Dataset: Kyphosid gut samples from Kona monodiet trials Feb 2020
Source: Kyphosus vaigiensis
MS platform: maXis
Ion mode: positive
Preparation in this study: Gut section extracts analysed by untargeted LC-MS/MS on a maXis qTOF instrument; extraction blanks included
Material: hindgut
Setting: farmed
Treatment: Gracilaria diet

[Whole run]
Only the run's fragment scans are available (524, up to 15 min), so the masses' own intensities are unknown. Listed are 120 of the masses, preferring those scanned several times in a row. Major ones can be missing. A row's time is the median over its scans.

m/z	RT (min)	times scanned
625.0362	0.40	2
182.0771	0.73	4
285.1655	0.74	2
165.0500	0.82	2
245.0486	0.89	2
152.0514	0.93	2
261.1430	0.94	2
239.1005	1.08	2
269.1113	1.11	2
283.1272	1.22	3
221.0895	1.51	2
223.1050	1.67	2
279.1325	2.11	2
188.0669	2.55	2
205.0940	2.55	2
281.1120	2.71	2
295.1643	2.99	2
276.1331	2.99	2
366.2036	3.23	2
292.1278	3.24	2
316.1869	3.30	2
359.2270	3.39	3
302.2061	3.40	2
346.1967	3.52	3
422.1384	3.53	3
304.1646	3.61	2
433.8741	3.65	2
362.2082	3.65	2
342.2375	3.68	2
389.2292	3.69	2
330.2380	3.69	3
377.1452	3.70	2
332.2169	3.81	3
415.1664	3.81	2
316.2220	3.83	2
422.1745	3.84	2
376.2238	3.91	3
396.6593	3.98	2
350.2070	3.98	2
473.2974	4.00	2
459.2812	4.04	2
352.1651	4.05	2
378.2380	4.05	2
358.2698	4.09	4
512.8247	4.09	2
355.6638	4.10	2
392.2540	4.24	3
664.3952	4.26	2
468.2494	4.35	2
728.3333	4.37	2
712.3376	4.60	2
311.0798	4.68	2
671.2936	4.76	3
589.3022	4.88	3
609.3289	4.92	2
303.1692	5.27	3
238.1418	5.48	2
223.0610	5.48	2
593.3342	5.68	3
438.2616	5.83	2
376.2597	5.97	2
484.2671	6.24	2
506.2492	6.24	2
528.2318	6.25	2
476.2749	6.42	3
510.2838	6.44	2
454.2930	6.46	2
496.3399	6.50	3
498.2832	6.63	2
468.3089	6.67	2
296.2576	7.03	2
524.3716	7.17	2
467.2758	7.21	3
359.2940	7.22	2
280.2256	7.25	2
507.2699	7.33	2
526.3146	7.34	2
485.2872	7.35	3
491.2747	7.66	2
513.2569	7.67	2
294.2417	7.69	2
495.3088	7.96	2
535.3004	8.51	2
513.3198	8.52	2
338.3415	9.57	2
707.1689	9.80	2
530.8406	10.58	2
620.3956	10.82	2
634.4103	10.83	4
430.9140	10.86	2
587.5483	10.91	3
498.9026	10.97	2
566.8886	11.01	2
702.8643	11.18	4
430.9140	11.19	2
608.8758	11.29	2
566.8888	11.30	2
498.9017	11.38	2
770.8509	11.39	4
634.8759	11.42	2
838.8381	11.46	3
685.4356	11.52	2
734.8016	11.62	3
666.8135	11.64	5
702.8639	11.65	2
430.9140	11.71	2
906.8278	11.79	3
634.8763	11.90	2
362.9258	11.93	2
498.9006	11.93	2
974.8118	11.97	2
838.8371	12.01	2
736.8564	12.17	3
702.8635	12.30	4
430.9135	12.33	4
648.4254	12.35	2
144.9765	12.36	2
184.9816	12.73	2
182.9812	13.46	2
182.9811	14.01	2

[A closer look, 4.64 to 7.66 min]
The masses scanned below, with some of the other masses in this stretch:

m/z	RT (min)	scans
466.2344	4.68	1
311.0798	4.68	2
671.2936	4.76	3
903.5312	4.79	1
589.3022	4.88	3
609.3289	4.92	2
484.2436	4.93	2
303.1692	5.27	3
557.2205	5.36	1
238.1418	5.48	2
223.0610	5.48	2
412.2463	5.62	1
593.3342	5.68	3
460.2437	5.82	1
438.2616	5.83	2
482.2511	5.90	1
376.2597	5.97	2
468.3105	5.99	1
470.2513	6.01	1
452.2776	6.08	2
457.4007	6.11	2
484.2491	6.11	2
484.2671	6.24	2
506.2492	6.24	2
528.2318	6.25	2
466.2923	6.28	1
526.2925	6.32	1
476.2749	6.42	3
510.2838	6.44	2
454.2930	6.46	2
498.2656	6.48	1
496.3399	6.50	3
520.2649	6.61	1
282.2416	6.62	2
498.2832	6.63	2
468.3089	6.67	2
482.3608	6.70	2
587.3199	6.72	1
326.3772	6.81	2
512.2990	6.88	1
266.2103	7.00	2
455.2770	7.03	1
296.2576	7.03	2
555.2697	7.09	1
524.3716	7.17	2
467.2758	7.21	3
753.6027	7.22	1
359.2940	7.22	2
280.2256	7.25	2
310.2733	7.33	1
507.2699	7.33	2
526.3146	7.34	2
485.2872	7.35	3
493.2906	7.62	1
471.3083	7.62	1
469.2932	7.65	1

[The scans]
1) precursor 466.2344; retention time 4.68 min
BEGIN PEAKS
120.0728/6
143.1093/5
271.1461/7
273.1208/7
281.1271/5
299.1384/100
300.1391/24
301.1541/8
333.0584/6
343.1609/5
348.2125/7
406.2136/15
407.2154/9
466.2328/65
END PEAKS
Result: Assigned product ions: 406.2136 C24H28N3O3+, 299.1384 C17H19N2O3+. The ion is C26H32N3O5+. Confidence 0.97.

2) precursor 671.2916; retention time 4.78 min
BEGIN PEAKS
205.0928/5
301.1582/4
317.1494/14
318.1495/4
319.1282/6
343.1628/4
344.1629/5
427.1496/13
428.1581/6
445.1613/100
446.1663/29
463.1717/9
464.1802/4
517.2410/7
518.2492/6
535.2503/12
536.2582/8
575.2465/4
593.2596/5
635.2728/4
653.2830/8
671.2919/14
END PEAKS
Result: Tentative formulas, best first: C33H43N4O11+ 0.11.

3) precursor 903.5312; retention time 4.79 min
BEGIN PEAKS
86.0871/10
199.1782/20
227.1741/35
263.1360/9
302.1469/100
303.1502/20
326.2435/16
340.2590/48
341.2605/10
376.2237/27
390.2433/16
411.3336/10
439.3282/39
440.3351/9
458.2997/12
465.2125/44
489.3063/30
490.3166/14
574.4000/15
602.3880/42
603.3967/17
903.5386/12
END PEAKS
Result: Tentative composition C48H71N8O9+. Confidence 0.69.

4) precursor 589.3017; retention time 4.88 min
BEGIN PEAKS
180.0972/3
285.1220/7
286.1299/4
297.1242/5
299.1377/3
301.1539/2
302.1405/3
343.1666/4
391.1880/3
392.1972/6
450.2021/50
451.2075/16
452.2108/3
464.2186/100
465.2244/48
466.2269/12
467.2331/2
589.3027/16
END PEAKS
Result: Likely formula C33H40N4O6 ([M+H]+, ion C33H41N4O6+). Confidence 0.99. Class: Tetrapyrroles and derivatives.
Candidates for C33H40N4O6 [M+H]+, with the chance of each: CC=C1C(=CC2=NC(=Cc3[nH]c(CC4NC(=O)C(CC)=C4C)c(C)c3CCC(=O)O)C(CCC(=O)O)=C2C)NC(=O)C1C (in silico) (13%); other (87%)

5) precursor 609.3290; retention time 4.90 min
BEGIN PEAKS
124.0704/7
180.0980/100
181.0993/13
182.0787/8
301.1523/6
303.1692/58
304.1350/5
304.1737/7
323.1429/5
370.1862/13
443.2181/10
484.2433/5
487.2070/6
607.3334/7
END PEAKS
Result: Assigned product ions: 443.2181 C24H31N2O6+, 370.1862 C18H28NO7+, 303.1692 C17H23N2O3+, 180.0980 C5H14N3O4+. Likely formula C33H44N4O7 ([M+H]+, ion C33H45N4O7+). Confidence 0.82. Class: Tetrapyrroles and derivatives.

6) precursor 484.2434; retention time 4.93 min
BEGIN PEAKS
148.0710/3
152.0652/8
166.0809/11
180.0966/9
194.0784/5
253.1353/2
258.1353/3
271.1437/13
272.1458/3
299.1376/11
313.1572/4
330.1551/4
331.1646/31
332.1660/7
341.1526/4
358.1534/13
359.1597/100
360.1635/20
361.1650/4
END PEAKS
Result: Assigned product ions: 359.1597 C19H23N2O5+, 331.1646 C18H23N2O4+, 299.1376 C17H19N2O3+, 271.1437 C16H19N2O2+. The ion is C26H34N3O6+. Confidence 0.98. Class: Tetrapyrroles and derivatives.

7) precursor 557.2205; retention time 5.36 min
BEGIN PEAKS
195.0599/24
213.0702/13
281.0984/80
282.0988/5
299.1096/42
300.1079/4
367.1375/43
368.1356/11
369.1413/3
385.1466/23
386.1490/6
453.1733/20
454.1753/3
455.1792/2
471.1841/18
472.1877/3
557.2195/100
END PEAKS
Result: [M+Na]+ of C24H38O13, probably CC(O)CC(=O)OC(C)CC(=O)OC(C)CC(=O)OC(C)CC(=O)OC(C)CC(=O)OC(C)CC(=O)O. Confidence 0.79.
Candidates for C24H38O13 [M+Na]+, with the chance of each: CC(O)CC(=O)OC(C)CC(=O)OC(C)CC(=O)OC(C)CC(=O)OC(C)CC(=O)OC(C)CC(=O)O (79%); other (21%)

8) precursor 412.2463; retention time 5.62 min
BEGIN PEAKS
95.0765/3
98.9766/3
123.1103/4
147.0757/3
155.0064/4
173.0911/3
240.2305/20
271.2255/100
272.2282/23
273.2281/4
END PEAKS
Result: Fragments are those of a lysophosphatidylethanolamine. Mass fits LPE 13:0, C18H38NO7P, as [M+H]+. Branching and the place of the chain on the backbone are not determined.

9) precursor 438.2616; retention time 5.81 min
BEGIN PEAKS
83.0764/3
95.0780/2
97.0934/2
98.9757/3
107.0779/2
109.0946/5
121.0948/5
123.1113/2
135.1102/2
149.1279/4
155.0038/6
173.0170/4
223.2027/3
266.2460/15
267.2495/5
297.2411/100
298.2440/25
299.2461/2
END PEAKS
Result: Fragments are those of a lysophosphatidylethanolamine. Mass fits LPE 15:1, C20H40NO7P, as [M+H]+.

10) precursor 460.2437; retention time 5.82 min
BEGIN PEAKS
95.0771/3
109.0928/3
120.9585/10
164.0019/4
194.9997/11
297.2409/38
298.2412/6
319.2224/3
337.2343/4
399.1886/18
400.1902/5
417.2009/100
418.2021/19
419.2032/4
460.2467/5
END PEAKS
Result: Elutes with scan 9, and together they fit one molecule, C20H40NO7P, as [M+H]+ there and [M+Na]+ here. That would make the ion C20H40NNaO7P+.

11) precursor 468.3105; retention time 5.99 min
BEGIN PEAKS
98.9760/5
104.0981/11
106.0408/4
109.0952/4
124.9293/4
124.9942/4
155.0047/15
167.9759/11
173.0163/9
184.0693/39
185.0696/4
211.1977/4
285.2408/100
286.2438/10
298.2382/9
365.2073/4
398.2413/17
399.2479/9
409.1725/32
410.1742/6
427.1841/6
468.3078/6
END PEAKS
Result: Tentative composition C22H47NO7P+.

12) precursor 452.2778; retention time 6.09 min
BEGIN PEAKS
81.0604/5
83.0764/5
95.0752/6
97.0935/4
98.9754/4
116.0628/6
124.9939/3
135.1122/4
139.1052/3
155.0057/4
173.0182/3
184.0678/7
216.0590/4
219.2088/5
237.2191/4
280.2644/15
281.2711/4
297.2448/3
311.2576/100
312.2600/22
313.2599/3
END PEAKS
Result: Tentative composition C21H43NO7P+. A better scan would help confirm this. Confidence 0.76.

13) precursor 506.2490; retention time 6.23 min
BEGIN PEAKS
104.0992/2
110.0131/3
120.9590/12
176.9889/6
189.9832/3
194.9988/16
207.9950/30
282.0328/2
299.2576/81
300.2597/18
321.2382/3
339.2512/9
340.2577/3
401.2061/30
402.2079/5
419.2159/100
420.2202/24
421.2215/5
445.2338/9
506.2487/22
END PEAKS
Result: Assigned product ions: 419.2159 C18H37NaO7P+, 401.2061 C18H35NaO6P+, 299.2576 C18H35O3+. Tentatively the lipid LPS 15:0 (C21H42NO9P, [M+Na]+). Confidence 0.54.

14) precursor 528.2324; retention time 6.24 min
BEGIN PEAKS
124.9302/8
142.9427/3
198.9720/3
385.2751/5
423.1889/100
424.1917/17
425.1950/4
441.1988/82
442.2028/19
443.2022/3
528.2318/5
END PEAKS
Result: Appears at about the same time as scan 13, and the two masses fit one molecule, C21H42NO9P, as [M+Na]+ there and [M+2Na-H]+ here. Without that clue: Tentative formulas, best first: C20H39N3O11P+ 0.30.

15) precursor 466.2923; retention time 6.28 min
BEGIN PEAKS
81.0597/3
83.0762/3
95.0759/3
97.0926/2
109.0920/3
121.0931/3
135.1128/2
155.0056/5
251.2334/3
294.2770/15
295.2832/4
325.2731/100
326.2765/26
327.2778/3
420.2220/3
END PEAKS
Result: lysophosphatidylethanolamine; LPE 17:1; C22H44NO7P; [M+H]+.

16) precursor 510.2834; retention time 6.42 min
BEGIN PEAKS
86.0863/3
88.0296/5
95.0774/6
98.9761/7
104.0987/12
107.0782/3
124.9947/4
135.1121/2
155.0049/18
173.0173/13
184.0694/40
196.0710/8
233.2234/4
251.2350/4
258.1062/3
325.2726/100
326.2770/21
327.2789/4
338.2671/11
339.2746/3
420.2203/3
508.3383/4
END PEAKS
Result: The ion is C23H45NO9P+. Confidence 0.98. Class: Glycerophospholipids.

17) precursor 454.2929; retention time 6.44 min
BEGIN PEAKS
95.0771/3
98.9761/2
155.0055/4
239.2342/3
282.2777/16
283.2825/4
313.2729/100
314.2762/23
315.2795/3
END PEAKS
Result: Assigned product ions: 313.2729 C19H37O3+, 282.2777 C18H36NO+. Level 3: LPE 16:0 | C21H44NO7P | [M+H]+.

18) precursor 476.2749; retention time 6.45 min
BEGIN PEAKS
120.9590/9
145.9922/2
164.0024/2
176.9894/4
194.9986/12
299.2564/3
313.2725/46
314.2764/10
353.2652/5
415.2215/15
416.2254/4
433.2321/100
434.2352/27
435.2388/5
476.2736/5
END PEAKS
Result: Comes out with scan 17, and together they fit one molecule, C21H44NO7P, as [M+H]+ there and [M+Na]+ here. Assigned product ions: 433.2321 C19H39NaO7P+, 415.2215 C19H37NaO6P+, 313.2725 C19H37O3+. Level 3: C21H44NO7P | [M+Na]+ | LPE 16:0 or isomer. Branching and the place of the chain on the backbone are not determined. (lysophosphatidylethanolamine)

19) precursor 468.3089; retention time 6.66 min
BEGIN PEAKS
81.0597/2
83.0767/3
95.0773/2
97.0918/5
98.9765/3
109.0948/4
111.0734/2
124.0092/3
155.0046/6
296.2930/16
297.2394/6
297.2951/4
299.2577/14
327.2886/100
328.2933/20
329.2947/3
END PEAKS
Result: Fragment formulas: 327.2886 C20H39O3+, 299.2577 C18H35O3+. lysophosphatidylethanolamine; LPE 17:0; C22H46NO7P; [M+H]+.

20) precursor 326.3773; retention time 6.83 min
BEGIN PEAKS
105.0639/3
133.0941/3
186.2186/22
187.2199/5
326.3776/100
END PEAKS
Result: Tentatively Didecyl-dimethylammonium, CCCCCCCCCC[N+](C)(C)CCCCCCCCCC or a related isomer (C22H48N, [M]+).

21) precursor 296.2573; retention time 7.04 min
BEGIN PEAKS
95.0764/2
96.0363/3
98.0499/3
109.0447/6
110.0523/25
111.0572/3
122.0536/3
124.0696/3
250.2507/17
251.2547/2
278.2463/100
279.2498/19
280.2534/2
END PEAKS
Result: Neutral losses: H2O to 278.2463, CH2O2 to 250.2507.

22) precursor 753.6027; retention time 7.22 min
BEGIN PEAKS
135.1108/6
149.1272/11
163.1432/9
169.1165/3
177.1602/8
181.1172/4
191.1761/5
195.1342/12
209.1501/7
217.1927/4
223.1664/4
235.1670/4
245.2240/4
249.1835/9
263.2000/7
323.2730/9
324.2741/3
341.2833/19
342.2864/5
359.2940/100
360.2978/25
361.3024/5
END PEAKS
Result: Fragment formulas: 359.2940 C24H39O2+, 341.2833 C24H37O+, 323.2730 C24H35+, 263.2000 C17H27O2+. [2M+H]+ of Lithocholic acid (C24H40O3); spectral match. CC(CCC(=O)O)C1CCC2C3CCC4CC(O)CCC4(C)C3CCC12C. Belongs to Lipids and lipid-like molecules > Steroids and steroid derivatives.

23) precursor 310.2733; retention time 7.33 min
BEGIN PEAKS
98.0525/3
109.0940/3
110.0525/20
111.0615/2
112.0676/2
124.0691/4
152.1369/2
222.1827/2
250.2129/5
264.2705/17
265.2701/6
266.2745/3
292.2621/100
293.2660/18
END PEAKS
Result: Tentative composition C19H36NO2+. The call may need more than this one scan. Confidence 0.51.

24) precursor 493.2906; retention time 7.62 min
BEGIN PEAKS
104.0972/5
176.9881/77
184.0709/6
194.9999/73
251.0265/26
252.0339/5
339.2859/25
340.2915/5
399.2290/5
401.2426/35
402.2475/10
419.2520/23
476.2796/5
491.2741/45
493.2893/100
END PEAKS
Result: Peaks explained: 419.2520 C19H41NaO6P+, 401.2426 C19H39NaO5P+, 339.2859 C19H40NaO3+. The ion is C22H47NaO8P+.

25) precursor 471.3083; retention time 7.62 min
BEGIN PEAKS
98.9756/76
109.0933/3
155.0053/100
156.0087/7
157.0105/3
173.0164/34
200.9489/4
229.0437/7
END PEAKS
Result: Tentative composition C22H48O8P+.

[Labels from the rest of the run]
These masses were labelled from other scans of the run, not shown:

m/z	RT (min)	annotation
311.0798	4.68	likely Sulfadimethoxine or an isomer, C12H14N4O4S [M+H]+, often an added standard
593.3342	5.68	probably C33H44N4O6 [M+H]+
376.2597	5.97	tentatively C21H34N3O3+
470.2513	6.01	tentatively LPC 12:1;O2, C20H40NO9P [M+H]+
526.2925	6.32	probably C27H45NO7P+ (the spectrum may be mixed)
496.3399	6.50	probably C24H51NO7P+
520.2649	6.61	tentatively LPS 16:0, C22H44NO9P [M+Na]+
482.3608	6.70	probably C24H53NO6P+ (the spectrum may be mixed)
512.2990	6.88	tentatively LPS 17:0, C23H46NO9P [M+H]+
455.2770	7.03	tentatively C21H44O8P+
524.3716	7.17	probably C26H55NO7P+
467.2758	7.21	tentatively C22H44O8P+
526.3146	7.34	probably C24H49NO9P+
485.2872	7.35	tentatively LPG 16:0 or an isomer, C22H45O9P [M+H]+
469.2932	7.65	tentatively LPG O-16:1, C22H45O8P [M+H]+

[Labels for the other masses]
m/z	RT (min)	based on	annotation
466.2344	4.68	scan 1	C26H32N3O5+
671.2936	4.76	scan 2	unlabelled
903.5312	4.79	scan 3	tentatively C48H71N8O9+
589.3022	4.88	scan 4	probably C33H40N4O6 [M+H]+
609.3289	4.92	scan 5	probably C33H44N4O7 [M+H]+
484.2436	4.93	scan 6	C26H34N3O6+
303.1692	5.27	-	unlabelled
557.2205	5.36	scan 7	likely CC(O)CC(=O)OC(C)CC(=O)OC(C)CC(=O)OC(C)CC(=O)OC(C)CC(=O)OC(C)CC(=O)O, C24H38O13 [M+Na]+, usually a lab contaminant
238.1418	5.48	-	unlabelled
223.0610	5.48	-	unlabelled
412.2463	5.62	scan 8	LPE 13:0, C18H38NO7P [M+H]+
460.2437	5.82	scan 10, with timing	probably [M+Na]+ of the molecule that gives 438.2616 (LPE 15:1)
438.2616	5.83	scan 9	LPE 15:1, C20H40NO7P [M+H]+
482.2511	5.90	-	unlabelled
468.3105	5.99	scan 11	tentatively C22H47NO7P+
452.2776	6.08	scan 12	tentatively C21H43NO7P+
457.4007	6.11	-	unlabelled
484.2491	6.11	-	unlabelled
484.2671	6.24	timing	probably [M+H]+ of the molecule that gives 506.2492 (tentatively LPS 15:0)
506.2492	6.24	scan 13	tentatively LPS 15:0, C21H42NO9P [M+Na]+
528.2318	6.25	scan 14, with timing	probably [M+2Na-H]+ of the molecule that gives 506.2492 (tentatively LPS 15:0)
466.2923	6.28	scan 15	LPE 17:1, C22H44NO7P [M+H]+
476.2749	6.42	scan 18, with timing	probably [M+Na]+ of the molecule that gives 454.2930 (LPE 16:0)
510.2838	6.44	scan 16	C23H45NO9P+
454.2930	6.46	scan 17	LPE 16:0, C21H44NO7P [M+H]+
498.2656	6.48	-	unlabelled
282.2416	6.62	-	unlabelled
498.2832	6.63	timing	probably [M+H]+ of the molecule that gives 520.2649 (tentatively LPS 16:0)
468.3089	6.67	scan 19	LPE 17:0, C22H46NO7P [M+H]+
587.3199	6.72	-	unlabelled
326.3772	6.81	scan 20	tentatively Didecyl-dimethylammonium or an isomer, C22H48N [M]+, usually a lab contaminant
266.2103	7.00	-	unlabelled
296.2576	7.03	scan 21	unlabelled
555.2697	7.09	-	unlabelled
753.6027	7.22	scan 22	putatively Lithocholic acid, C24H40O3 [2M+H]+
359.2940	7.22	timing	probably [M+H-H2O]+ of the molecule that gives 753.6027 (putatively Lithocholic acid)
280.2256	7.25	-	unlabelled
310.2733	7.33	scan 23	tentatively C19H36NO2+
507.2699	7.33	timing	probably [M+Na]+ of the molecule that gives 485.2872 (tentatively LPG 16:0 or an isomer)
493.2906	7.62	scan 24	probably C22H47NaO8P+
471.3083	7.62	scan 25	tentatively C22H48O8P+

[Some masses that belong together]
- At 5.83 min, 2 masses probably come from one molecule, LPE 15:1 (C20H40NO7P): 438.2616 [M+H]+ and 460.2437 [M+Na]+.
- At 6.24 min, 3 masses probably come from one molecule, tentatively LPS 15:0 (C21H42NO9P): 506.2492 [M+Na]+, 484.2671 [M+H]+ and 528.2318 [M+2Na-H]+.
- At 6.46 min, 2 masses probably come from one molecule, LPE 16:0 (C21H44NO7P): 454.2930 [M+H]+ and 476.2749 [M+Na]+.
- At 6.61 min, 2 masses probably come from one molecule, tentatively LPS 16:0 (C22H44NO9P): 520.2649 [M+Na]+ and 498.2832 [M+H]+.
- At 7.22 min, 2 masses probably come from one molecule, putatively Lithocholic acid (C24H40O3): 753.6027 [2M+H]+ and 359.2940 [M+H-H2O]+.
- At 7.35 min, 2 masses probably come from one molecule, tentatively LPG 16:0 or an isomer (C22H45O9P): 485.2872 [M+H]+ and 507.2699 [M+Na]+.